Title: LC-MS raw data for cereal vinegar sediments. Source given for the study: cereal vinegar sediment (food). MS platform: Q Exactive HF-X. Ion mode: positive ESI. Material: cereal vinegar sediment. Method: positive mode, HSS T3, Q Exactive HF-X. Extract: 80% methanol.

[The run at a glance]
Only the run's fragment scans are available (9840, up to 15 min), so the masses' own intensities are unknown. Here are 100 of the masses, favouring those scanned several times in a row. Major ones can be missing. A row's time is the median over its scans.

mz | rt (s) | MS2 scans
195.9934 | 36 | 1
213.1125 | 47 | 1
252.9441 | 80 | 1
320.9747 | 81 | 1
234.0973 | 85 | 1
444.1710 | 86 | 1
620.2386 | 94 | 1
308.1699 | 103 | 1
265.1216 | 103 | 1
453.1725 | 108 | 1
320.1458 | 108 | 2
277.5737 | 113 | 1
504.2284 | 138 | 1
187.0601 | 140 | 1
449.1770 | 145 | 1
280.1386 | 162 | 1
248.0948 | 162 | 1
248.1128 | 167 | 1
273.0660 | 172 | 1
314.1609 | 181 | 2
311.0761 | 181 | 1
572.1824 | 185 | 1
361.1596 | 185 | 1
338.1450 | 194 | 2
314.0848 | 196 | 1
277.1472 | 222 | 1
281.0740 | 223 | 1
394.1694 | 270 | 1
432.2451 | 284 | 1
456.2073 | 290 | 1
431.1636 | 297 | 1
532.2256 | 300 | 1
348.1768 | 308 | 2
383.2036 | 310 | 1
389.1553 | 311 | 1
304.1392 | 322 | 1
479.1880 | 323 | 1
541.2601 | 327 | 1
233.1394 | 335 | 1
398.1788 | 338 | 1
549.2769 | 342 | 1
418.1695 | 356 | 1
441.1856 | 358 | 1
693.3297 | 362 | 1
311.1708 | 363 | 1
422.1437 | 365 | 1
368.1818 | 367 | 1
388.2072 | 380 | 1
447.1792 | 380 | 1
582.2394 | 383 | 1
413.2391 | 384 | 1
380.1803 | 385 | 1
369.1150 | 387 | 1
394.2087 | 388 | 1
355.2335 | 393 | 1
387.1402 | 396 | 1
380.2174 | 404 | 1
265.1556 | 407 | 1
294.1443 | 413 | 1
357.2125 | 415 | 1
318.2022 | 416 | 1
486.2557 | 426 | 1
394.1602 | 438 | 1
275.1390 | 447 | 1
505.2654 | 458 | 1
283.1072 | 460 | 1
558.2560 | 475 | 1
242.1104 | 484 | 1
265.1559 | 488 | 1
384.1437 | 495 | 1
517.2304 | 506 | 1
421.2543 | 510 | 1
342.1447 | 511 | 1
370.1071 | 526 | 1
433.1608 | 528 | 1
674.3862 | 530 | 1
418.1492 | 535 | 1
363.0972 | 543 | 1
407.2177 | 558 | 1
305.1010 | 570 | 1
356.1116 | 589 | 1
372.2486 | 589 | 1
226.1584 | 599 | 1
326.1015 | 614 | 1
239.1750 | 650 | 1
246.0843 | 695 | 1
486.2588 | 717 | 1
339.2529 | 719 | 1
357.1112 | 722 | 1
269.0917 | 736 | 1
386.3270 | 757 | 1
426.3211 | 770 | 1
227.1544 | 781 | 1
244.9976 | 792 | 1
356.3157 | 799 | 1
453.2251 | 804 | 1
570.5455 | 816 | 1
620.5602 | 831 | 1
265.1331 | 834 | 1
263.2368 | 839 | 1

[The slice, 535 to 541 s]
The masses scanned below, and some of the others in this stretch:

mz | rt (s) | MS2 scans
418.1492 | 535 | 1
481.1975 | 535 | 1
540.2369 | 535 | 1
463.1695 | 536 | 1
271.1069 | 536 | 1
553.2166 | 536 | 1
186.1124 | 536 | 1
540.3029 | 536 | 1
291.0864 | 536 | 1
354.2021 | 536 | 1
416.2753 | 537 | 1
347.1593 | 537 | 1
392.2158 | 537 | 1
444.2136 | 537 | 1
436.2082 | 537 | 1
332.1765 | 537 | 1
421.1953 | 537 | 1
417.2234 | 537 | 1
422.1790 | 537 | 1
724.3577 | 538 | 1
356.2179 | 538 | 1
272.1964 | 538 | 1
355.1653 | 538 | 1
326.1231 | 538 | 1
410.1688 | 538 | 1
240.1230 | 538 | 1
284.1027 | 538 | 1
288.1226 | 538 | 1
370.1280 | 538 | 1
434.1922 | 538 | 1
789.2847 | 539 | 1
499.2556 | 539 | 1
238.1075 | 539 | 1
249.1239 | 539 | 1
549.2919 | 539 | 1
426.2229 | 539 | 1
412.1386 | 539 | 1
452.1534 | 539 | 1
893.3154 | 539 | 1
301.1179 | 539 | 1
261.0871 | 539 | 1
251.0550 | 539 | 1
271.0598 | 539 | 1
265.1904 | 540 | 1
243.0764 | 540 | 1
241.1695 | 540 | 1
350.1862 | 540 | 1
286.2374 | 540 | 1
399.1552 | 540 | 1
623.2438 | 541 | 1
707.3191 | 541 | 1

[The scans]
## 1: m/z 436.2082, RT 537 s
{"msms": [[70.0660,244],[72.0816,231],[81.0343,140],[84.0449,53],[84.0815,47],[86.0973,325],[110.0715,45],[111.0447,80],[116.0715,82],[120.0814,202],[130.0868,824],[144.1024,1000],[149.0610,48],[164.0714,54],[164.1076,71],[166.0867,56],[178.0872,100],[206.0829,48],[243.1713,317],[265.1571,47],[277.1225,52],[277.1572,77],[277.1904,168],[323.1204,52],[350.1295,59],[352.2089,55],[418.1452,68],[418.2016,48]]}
Ion C21H30N3O7+, likely [M+H]+ of C21H29N3O7; structure open.
Assigned peaks:
- 243.1713 C12H23N2O3+
- 206.0829 C11H12NO3+
- 178.0872 C10H12NO2+
- 166.0867 C9H12NO2+
- 164.1076 C10H14NO+
- 164.0714 C9H10NO2+
- 149.0610 C9H9O2+
- 144.1024 C7H14NO2+
- 130.0868 C6H12NO2+
- 120.0814 C8H10N+
- 116.0715 C5H10NO2+
- 111.0447 C6H7O2+
- 110.0715 C5H8N3+
- 86.0973 C5H12N+
- 84.0815 C5H10N+
- 84.0449 C4H6NO+
- 81.0343 C5H5O+
- 72.0816 C4H10N+
- 70.0660 C4H8N+

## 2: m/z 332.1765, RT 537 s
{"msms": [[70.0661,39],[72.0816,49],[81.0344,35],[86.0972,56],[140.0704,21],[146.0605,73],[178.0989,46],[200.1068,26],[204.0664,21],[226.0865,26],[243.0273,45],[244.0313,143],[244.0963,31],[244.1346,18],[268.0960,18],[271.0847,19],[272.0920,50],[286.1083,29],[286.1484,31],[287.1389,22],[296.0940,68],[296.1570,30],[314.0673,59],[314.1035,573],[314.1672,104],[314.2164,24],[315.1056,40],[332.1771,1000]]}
Neutral losses: H2O to 314.1672. Fragments with one fitting formula: 86.0972 C5H12N+, 81.0344 C5H5O+, 72.0816 C4H10N+. No confident formula. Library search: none.

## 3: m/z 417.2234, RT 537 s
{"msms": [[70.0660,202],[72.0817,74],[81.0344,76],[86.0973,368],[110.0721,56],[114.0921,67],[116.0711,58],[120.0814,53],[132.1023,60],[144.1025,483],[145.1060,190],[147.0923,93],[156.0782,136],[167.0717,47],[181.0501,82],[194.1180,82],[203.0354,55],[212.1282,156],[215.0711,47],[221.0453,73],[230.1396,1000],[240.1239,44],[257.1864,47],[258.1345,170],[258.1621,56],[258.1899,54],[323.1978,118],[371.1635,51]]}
Fragments with one fitting formula: 147.0923 C9H11N2+, 144.1025 C7H14NO2+, 132.1023 C6H14NO2+, 120.0814 C8H10N+, 116.0711 C5H10NO2+, 114.0921 C6H12NO+, 110.0721 C5H8N3+, 86.0973 C5H12N+. Possible markers: 86.0973 (leucine or isoleucine immonium). Formula candidates: C19H33N2O8+ 0.15. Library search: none.

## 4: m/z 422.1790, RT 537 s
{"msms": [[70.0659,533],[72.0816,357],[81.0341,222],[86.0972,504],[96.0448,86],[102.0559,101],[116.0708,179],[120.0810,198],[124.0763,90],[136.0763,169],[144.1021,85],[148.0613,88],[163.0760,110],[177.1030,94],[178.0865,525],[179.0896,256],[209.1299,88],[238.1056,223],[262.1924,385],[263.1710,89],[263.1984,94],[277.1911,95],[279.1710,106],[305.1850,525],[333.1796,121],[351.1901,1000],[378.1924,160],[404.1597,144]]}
Fragments with one fitting formula: 148.0613 C5H10NO4+, 144.1021 C7H14NO2+, 136.0763 C8H10NO+, 124.0763 C7H10NO+, 120.0810 C8H10N+, 116.0708 C5H10NO2+, 102.0559 C4H8NO2+, 96.0448 C5H6NO+, 86.0972 C5H12N+, 81.0341 C5H5O+, 72.0816 C4H10N+, 70.0659 C4H8N+. Possible markers: 136.0763 (tyrosine immonium), 120.0810 (phenylalanine immonium), 86.0972 (leucine or isoleucine immonium). No confident formula. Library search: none.

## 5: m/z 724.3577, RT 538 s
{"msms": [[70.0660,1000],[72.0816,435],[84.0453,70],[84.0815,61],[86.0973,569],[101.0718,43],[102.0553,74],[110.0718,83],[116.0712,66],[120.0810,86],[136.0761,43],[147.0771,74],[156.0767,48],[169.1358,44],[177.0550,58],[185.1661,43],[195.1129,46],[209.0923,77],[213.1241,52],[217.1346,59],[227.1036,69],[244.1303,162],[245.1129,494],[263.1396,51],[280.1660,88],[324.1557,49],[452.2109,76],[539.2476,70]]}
Fragments with one fitting formula: 147.0771 C5H11N2O3+, 120.0810 C8H10N+, 116.0712 C5H10NO2+, 110.0718 C5H8N3+, 102.0553 C4H8NO2+, 86.0973 C5H12N+, 84.0815 C5H10N+, 72.0816 C4H10N+. Possible markers: 86.0973 (leucine or isoleucine immonium). No confident formula. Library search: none.

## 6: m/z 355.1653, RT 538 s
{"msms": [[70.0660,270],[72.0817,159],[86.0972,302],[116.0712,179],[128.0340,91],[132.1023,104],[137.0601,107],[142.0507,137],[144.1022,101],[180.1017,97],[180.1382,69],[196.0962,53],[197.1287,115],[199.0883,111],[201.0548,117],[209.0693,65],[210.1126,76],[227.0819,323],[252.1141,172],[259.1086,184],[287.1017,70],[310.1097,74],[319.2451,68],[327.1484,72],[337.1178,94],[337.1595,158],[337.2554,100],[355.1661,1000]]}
Tentative composition C20H23N2O4+.
Assigned peaks:
- 355.1661 C20H23N2O4+ (precursor)
- 327.1484 C19H21NO4+•
- 310.1097 C18H16NO4+ (C2H7N lost)
- 259.1086 C14H15N2O3+ (C6H8O lost)
- 227.0819 C13H11N2O2+
- 210.1126 C11H16NO3+
- 209.0693 C10H11NO4+•
- 201.0548 C12H9O3+
- 199.0883 C12H11N2O+
- 197.1287 C10H17N2O2+
- 180.1382 C11H18NO+
- 144.1022 C7H14NO2+
- 142.0507 C6H8NO3+
- 137.0601 C8H9O2+
- 132.1023 C6H14NO2+
- 128.0340 C5H6NO3+
- 116.0712 C5H10NO2+
- 86.0972 C5H12N+
- 72.0817 C4H10N+
- 70.0660 C4H8N+

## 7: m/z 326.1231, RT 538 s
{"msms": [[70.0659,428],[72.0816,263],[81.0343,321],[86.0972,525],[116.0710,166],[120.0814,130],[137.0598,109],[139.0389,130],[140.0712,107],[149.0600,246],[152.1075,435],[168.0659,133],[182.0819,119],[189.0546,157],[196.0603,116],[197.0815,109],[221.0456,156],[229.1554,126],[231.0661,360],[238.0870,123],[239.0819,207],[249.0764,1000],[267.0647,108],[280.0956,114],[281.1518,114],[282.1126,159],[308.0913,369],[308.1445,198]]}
Neutral losses: C5H7NO3 to 197.0815. Formula candidates: C15H20NO7+ 0.73. If C15H20NO7+: fragments: 249.0764 C13H13O5+, 231.0661 C13H11O4+, 221.0456 C11H9O5+, 197.0815 C10H13O4+, 189.0546 C11H9O3+, 182.0819 C9H12NO3+, 168.0659 C8H10NO3+, 152.1075 C9H14NO+, 149.0600 C9H9O2+, 140.0712 C7H10NO2+, 139.0389 C7H7O3+, 137.0598 C8H9O2+, 120.0814 C8H10N+, 116.0710 C5H10NO2+, 86.0972 C5H12N+, 81.0343 C5H5O+, 72.0816 C4H10N+, 70.0659 C4H8N+. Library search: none.

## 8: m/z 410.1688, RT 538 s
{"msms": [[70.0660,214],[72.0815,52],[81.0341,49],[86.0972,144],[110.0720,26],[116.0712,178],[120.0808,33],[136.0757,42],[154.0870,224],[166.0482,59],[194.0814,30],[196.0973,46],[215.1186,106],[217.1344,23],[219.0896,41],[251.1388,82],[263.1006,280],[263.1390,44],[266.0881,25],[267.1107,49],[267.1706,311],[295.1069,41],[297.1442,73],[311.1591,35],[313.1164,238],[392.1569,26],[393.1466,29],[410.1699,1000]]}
Tentative composition C20H25N3NaO5+. This ion alone may not settle the call.
Assigned peaks:
- 410.1699 C20H25N3NaO5+ (precursor)
- 313.1164 C15H18N2NaO4+ (C5H7NO lost)
- 295.1069 C15H16N2NaO3+
- 267.1706 C14H23N2O3+
- 267.1107 C14H16N2NaO2+
- 263.1006 C11H16N2NaO4+
- 219.0896 C13H12N2Na+
- 217.1344 C13H17N2O+
- 215.1186 C13H15N2O+
- 196.0973 C10H14NO3+
- 194.0814 C10H12NO3+
- 166.0482 C6H9NNaO3+
- 154.0870 C8H12NO2+
- 136.0757 C8H10NO+
- 120.0808 C8H10N+
- 116.0712 C5H10NO2+
- 110.0720 C5H8N3+
- 86.0972 C5H12N+
- 81.0341 C5H5O+
- 72.0815 C4H10N+
- 70.0660 C4H8N+

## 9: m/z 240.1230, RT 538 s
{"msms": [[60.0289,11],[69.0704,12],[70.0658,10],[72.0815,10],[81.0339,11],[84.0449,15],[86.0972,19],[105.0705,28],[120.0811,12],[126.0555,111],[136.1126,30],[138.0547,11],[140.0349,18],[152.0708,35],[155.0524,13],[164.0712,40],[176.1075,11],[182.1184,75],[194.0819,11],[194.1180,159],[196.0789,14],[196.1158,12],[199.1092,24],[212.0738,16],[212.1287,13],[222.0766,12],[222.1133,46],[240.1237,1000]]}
Ion formula C12H18NO4+; adduct and structure open.
Assigned peaks:
- 240.1237 C12H18NO4+ (precursor)
- 222.1133 C12H16NO3+ (H2O lost)
- 212.1287 C11H18NO3+ (CO lost)
- 194.1180 C11H16NO2+ (CH2O2 lost)
- 194.0819 C10H12NO3+ (C2H6O lost)
- 182.1184 C10H16NO2+ (C2H2O2 lost)
- 176.1075 C11H14NO+ (CH2O2 + H2O lost)
- 164.0712 C9H10NO2+ (C3H8O2 lost)
- 152.0708 C8H10NO2+ (C4H8O2 lost)
- 140.0349 C6H6NO3+
- 138.0547 C7H8NO2+
- 136.1126 C9H14N+
- 126.0555 C6H8NO2+
- 120.0811 C8H10N+
- 105.0705 C8H9+
- 86.0972 C5H12N+
- 84.0449 C4H6NO+
- 81.0339 C5H5O+
- 72.0815 C4H10N+
- 70.0658 C4H8N+
- 69.0704 C5H9+

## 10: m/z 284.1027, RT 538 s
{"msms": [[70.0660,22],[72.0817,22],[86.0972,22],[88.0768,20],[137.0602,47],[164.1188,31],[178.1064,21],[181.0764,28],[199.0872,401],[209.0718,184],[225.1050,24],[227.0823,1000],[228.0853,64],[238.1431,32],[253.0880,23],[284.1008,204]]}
Ion C15H14N3O3+, likely [M+H]+ of C15H13N3O3; structure open.
Assigned peaks:
- 227.0823 C13H11N2O2+ (C2H3NO lost)
- 209.0718 C13H9N2O+ (C2H5NO2 lost)
- 199.0872 C12H11N2O+ (C3H3NO2 lost)
- 137.0602 C8H9O2+

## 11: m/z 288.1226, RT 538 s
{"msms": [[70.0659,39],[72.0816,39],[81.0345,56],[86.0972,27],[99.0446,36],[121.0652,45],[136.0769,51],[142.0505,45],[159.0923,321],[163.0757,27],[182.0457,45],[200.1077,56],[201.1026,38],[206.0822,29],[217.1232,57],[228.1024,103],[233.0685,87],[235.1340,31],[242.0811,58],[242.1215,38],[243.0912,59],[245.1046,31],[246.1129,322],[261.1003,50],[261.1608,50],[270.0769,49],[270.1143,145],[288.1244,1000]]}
Tentative composition C16H18NO4+.
Assigned peaks:
- 288.1244 C16H18NO4+ (precursor)
- 270.1143 C16H16NO3+ (H2O lost)
- 261.1003 C14H15NO4+•
- 246.1129 C14H16NO3+ (C2H2O lost)
- 233.0685 C12H11NO4+•
- 228.1024 C14H14NO2+ (C2H4O2 lost)
- 217.1232 C14H17O2+ (C2HNO2 lost)
- 206.0822 C11H12NO3+ (C5H6O lost)
- 200.1077 C13H14NO+ (C3H4O3 lost)
- 182.0457 C8H8NO4+
- 163.0757 C10H11O2+
- 142.0505 C6H8NO3+
- 136.0769 C8H10NO+
- 121.0652 C8H9O+
- 99.0446 C5H7O2+
- 86.0972 C5H12N+
- 81.0345 C5H5O+
- 72.0816 C4H10N+
- 70.0659 C4H8N+

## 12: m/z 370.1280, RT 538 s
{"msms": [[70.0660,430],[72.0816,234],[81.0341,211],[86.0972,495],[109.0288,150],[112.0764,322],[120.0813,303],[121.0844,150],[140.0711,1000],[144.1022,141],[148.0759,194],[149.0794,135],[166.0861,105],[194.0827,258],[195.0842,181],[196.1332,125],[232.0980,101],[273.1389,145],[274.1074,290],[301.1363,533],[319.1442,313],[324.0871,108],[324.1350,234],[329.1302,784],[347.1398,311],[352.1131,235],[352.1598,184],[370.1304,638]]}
Neutral losses: C2H6O to 324.0871. Fragments with one fitting formula: 148.0759 C9H10NO+, 144.1022 C7H14NO2+, 140.0711 C7H10NO2+, 120.0813 C8H10N+, 112.0764 C6H10NO+, 109.0288 C6H5O2+, 86.0972 C5H12N+, 81.0341 C5H5O+, 72.0816 C4H10N+, 70.0660 C4H8N+. Possible markers: 120.0813 (phenylalanine immonium), 86.0972 (leucine or isoleucine immonium), 70.0660 (proline immonium). No confident formula. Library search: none.

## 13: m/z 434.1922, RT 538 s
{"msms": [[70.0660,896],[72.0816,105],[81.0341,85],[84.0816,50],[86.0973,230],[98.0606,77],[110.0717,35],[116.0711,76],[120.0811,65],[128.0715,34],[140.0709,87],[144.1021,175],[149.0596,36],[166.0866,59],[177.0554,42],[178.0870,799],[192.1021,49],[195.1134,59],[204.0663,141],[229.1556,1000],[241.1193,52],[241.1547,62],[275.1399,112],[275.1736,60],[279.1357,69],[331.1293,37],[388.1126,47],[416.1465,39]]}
Tentative composition C21H28N3O7+. This ion alone may not settle the call.
Assigned peaks:
- 279.1357 C14H19N2O4+
- 275.1399 C15H19N2O3+
- 241.1193 C11H17N2O4+
- 229.1556 C11H21N2O3+
- 204.0663 C11H10NO3+
- 195.1134 C10H15N2O2+
- 192.1021 C11H14NO2+
- 178.0870 C10H12NO2+
- 177.0554 C10H9O3+
- 166.0866 C9H12NO2+
- 144.1021 C7H14NO2+
- 140.0709 C7H10NO2+
- 120.0811 C8H10N+
- 116.0711 C5H10NO2+
- 98.0606 C5H8NO+
- 86.0973 C5H12N+
- 84.0816 C5H10N+
- 81.0341 C5H5O+
- 72.0816 C4H10N+
- 70.0660 C4H8N+

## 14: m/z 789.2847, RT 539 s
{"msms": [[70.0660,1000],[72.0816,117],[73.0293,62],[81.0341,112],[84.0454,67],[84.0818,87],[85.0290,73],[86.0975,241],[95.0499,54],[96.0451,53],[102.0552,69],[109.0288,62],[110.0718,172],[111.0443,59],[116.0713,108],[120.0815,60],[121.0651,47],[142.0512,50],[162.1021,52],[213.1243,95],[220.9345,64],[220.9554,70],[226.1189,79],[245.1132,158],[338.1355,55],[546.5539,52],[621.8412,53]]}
Fragments with one fitting formula: 120.0815 C8H10N+, 116.0713 C5H10NO2+, 111.0443 C6H7O2+, 110.0718 C5H8N3+, 109.0288 C6H5O2+, 102.0552 C4H8NO2+, 96.0451 C5H6NO+, 95.0499 C6H7O+, 85.0290 C4H5O2+, 81.0341 C5H5O+, 72.0816 C4H10N+, 70.0660 C4H8N+. Possible markers: 110.0718 (histidine immonium), 70.0660 (proline immonium). No confident formula. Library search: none.

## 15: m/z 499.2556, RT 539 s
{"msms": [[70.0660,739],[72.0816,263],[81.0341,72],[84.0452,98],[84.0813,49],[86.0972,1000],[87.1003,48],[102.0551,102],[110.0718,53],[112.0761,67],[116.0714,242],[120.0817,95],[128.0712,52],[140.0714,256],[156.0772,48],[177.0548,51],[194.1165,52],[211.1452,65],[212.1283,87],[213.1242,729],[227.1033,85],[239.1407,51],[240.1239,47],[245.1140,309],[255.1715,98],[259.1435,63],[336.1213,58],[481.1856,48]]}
Tentative composition C26H35N4O6+. This ion alone may not settle the call.
Assigned peaks:
- 336.1213 C15H18N3O6+
- 255.1715 C13H23N2O3+
- 245.1140 C10H17N2O5+
- 240.1239 C12H18NO4+
- 239.1407 C12H19N2O3+
- 227.1033 C10H15N2O4+
- 213.1242 C10H17N2O3+
- 212.1283 C11H18NO3+
- 211.1452 C11H19N2O2+
- 177.0548 C10H9O3+
- 156.0772 C6H10N3O2+
- 140.0714 C7H10NO2+
- 128.0712 C6H10NO2+
- 120.0817 C8H10N+
- 116.0714 C5H10NO2+
- 112.0761 C6H10NO+
- 110.0718 C5H8N3+
- 102.0551 C4H8NO2+
- 86.0972 C5H12N+
- 84.0813 C5H10N+
- 84.0452 C4H6NO+
- 81.0341 C5H5O+
- 72.0816 C4H10N+
- 70.0660 C4H8N+

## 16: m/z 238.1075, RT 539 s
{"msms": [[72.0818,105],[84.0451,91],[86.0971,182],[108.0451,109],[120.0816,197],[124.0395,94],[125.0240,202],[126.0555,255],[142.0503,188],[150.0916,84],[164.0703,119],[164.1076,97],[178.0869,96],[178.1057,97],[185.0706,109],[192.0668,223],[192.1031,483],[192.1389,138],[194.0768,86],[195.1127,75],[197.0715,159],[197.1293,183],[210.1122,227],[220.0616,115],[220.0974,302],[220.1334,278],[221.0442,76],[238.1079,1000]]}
Ion formula C12H16NO4+; adduct and structure open.
Structure candidates for C12H15NO4 [M+H]+, most likely first:
- 13% CC(=O)C1=C(C)NC(C)=C(C(C)=O)C1C(=O)O
- 87% none of these
Assigned peaks:
- 238.1079 C12H16NO4+ (precursor)
- 220.0974 C12H14NO3+ (H2O lost)
- 192.1031 C11H14NO2+ (CH2O2 lost)
- 192.0668 C10H10NO3+ (C2H6O lost)
- 178.0869 C10H12NO2+ (C2H4O2 lost)
- 164.1076 C10H14NO+ (C2H2O3 lost)
- 150.0916 C9H12NO+ (C3H4O3 lost)
- 142.0503 C6H8NO3+ (C6H8O lost)
- 126.0555 C6H8NO2+
- 125.0240 C6H5O3+
- 124.0395 C6H6NO2+
- 120.0816 C8H10N+
- 108.0451 C6H6NO+
- 86.0971 C5H12N+
- 84.0451 C4H6NO+
- 72.0818 C4H10N+

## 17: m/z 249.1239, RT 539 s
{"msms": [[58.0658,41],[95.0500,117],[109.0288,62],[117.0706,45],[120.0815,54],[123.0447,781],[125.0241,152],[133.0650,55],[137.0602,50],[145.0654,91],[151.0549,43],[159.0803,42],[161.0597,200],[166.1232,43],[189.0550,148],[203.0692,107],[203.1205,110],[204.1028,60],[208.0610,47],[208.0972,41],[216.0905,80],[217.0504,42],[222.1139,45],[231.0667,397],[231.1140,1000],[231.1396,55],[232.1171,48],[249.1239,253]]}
Tentative composition C13H17N2O3+. A better scan would help confirm this.
Assigned peaks:
- 249.1239 C13H17N2O3+ (precursor)
- 231.1140 C13H15N2O2+ (H2O lost)
- 222.1139 C12H16NO3+ (HCN lost)
- 208.0972 C11H14NO3+ (C2H3N lost)
- 204.1028 C12H14NO2+ (CH3NO lost)
- 189.0550 C11H9O3+ (C2H8N2 lost)
- 166.1232 C10H16NO+ (C3HNO2 lost)
- 161.0597 C10H9O2+ (C3H8N2O lost)
- 159.0803 C11H11O+ (C2H6N2O2 lost)
- 151.0549 C12H7+
- 145.0654 C10H9O+
- 137.0602 C8H9O2+
- 133.0650 C9H9O+
- 125.0241 C6H5O3+
- 123.0447 C7H7O2+
- 120.0815 C8H10N+
- 117.0706 C9H9+
- 109.0288 C6H5O2+
- 95.0500 C6H7O+
- 58.0658 C3H8N+

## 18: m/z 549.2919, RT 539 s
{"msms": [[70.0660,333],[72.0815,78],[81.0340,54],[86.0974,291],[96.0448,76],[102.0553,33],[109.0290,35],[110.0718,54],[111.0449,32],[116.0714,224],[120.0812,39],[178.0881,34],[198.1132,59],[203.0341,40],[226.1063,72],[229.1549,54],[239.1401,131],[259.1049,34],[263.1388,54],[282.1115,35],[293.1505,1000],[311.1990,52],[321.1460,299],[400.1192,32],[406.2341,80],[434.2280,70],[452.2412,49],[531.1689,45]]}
Fragments with one fitting formula: 116.0714 C5H10NO2+, 110.0718 C5H8N3+, 96.0448 C5H6NO+, 81.0340 C5H5O+, 72.0815 C4H10N+, 70.0660 C4H8N+. Possible markers: 70.0660 (proline immonium). No confident formula. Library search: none.

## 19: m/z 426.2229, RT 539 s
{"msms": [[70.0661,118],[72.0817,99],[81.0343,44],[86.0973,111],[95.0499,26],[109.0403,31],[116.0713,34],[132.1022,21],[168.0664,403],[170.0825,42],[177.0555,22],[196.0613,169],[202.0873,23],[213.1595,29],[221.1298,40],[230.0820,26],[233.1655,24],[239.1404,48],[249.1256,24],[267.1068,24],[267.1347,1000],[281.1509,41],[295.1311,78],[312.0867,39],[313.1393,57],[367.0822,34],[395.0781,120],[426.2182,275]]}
Ion C20H32N3O7+, likely [M+H]+ of C20H31N3O7; structure open.
Assigned peaks:
- 295.1311 C14H19N2O5+
- 281.1509 C14H21N2O4+
- 267.1347 C13H19N2O4+
- 239.1404 C12H19N2O3+
- 221.1298 C12H17N2O2+
- 196.0613 C9H10NO4+
- 170.0825 C8H12NO3+
- 168.0664 C8H10NO3+
- 86.0973 C5H12N+
- 81.0343 C5H5O+
- 72.0817 C4H10N+
- 70.0661 C4H8N+

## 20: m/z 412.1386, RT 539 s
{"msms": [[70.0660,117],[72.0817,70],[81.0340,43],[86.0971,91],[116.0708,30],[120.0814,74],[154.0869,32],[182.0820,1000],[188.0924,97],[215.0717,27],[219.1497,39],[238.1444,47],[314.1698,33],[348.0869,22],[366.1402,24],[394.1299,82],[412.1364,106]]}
Formula candidates: C22H22NO7+ 0.90. Top candidate: [M+H]+ of C22H21NO7. If C22H22NO7+: peaks explained: 394.1299 C22H20NO6+, 188.0924 C8H14NO4+, 182.0820 C9H12NO3+, 120.0814 C8H10N+, 86.0971 C5H12N+, 81.0340 C5H5O+, 72.0817 C4H10N+, 70.0660 C4H8N+. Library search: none.

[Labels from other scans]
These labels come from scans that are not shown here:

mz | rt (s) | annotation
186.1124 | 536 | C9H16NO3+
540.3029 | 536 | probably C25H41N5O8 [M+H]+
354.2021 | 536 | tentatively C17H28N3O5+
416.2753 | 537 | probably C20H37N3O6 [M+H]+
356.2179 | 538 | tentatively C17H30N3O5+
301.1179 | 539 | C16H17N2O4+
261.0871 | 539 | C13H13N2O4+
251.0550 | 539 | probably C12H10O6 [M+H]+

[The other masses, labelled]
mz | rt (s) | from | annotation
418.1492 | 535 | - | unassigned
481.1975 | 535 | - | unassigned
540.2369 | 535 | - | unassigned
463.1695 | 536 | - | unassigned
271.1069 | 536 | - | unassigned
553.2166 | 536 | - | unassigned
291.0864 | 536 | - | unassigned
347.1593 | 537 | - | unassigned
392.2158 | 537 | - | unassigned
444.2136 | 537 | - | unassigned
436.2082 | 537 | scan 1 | probably C21H29N3O7 [M+H]+
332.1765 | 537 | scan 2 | unassigned
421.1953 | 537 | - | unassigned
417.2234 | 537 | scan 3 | unassigned
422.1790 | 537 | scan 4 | unassigned
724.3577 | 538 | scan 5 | unassigned
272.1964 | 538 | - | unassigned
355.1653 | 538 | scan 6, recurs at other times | tentatively C20H23N2O4+ (perhaps background, or a peak's tail)
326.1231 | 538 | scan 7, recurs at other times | unassigned (perhaps background, or a peak's tail)
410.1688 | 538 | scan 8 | tentatively C20H25N3NaO5+
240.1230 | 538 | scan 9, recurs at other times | C12H18NO4+ (perhaps background, or a peak's tail)
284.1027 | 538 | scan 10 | probably C15H13N3O3 [M+H]+
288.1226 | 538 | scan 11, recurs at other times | tentatively C16H18NO4+ (perhaps background, or a peak's tail)
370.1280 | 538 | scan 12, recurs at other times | unassigned (perhaps background, or a peak's tail)
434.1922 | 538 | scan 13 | tentatively C21H28N3O7+
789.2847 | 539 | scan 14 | unassigned
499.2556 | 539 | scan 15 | tentatively C26H35N4O6+
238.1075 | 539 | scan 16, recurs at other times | C12H16NO4+ (perhaps background, or a peak's tail)
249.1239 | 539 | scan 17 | tentatively C13H17N2O3+
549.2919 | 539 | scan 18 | unassigned
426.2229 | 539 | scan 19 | probably C20H31N3O7 [M+H]+
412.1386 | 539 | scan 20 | unassigned
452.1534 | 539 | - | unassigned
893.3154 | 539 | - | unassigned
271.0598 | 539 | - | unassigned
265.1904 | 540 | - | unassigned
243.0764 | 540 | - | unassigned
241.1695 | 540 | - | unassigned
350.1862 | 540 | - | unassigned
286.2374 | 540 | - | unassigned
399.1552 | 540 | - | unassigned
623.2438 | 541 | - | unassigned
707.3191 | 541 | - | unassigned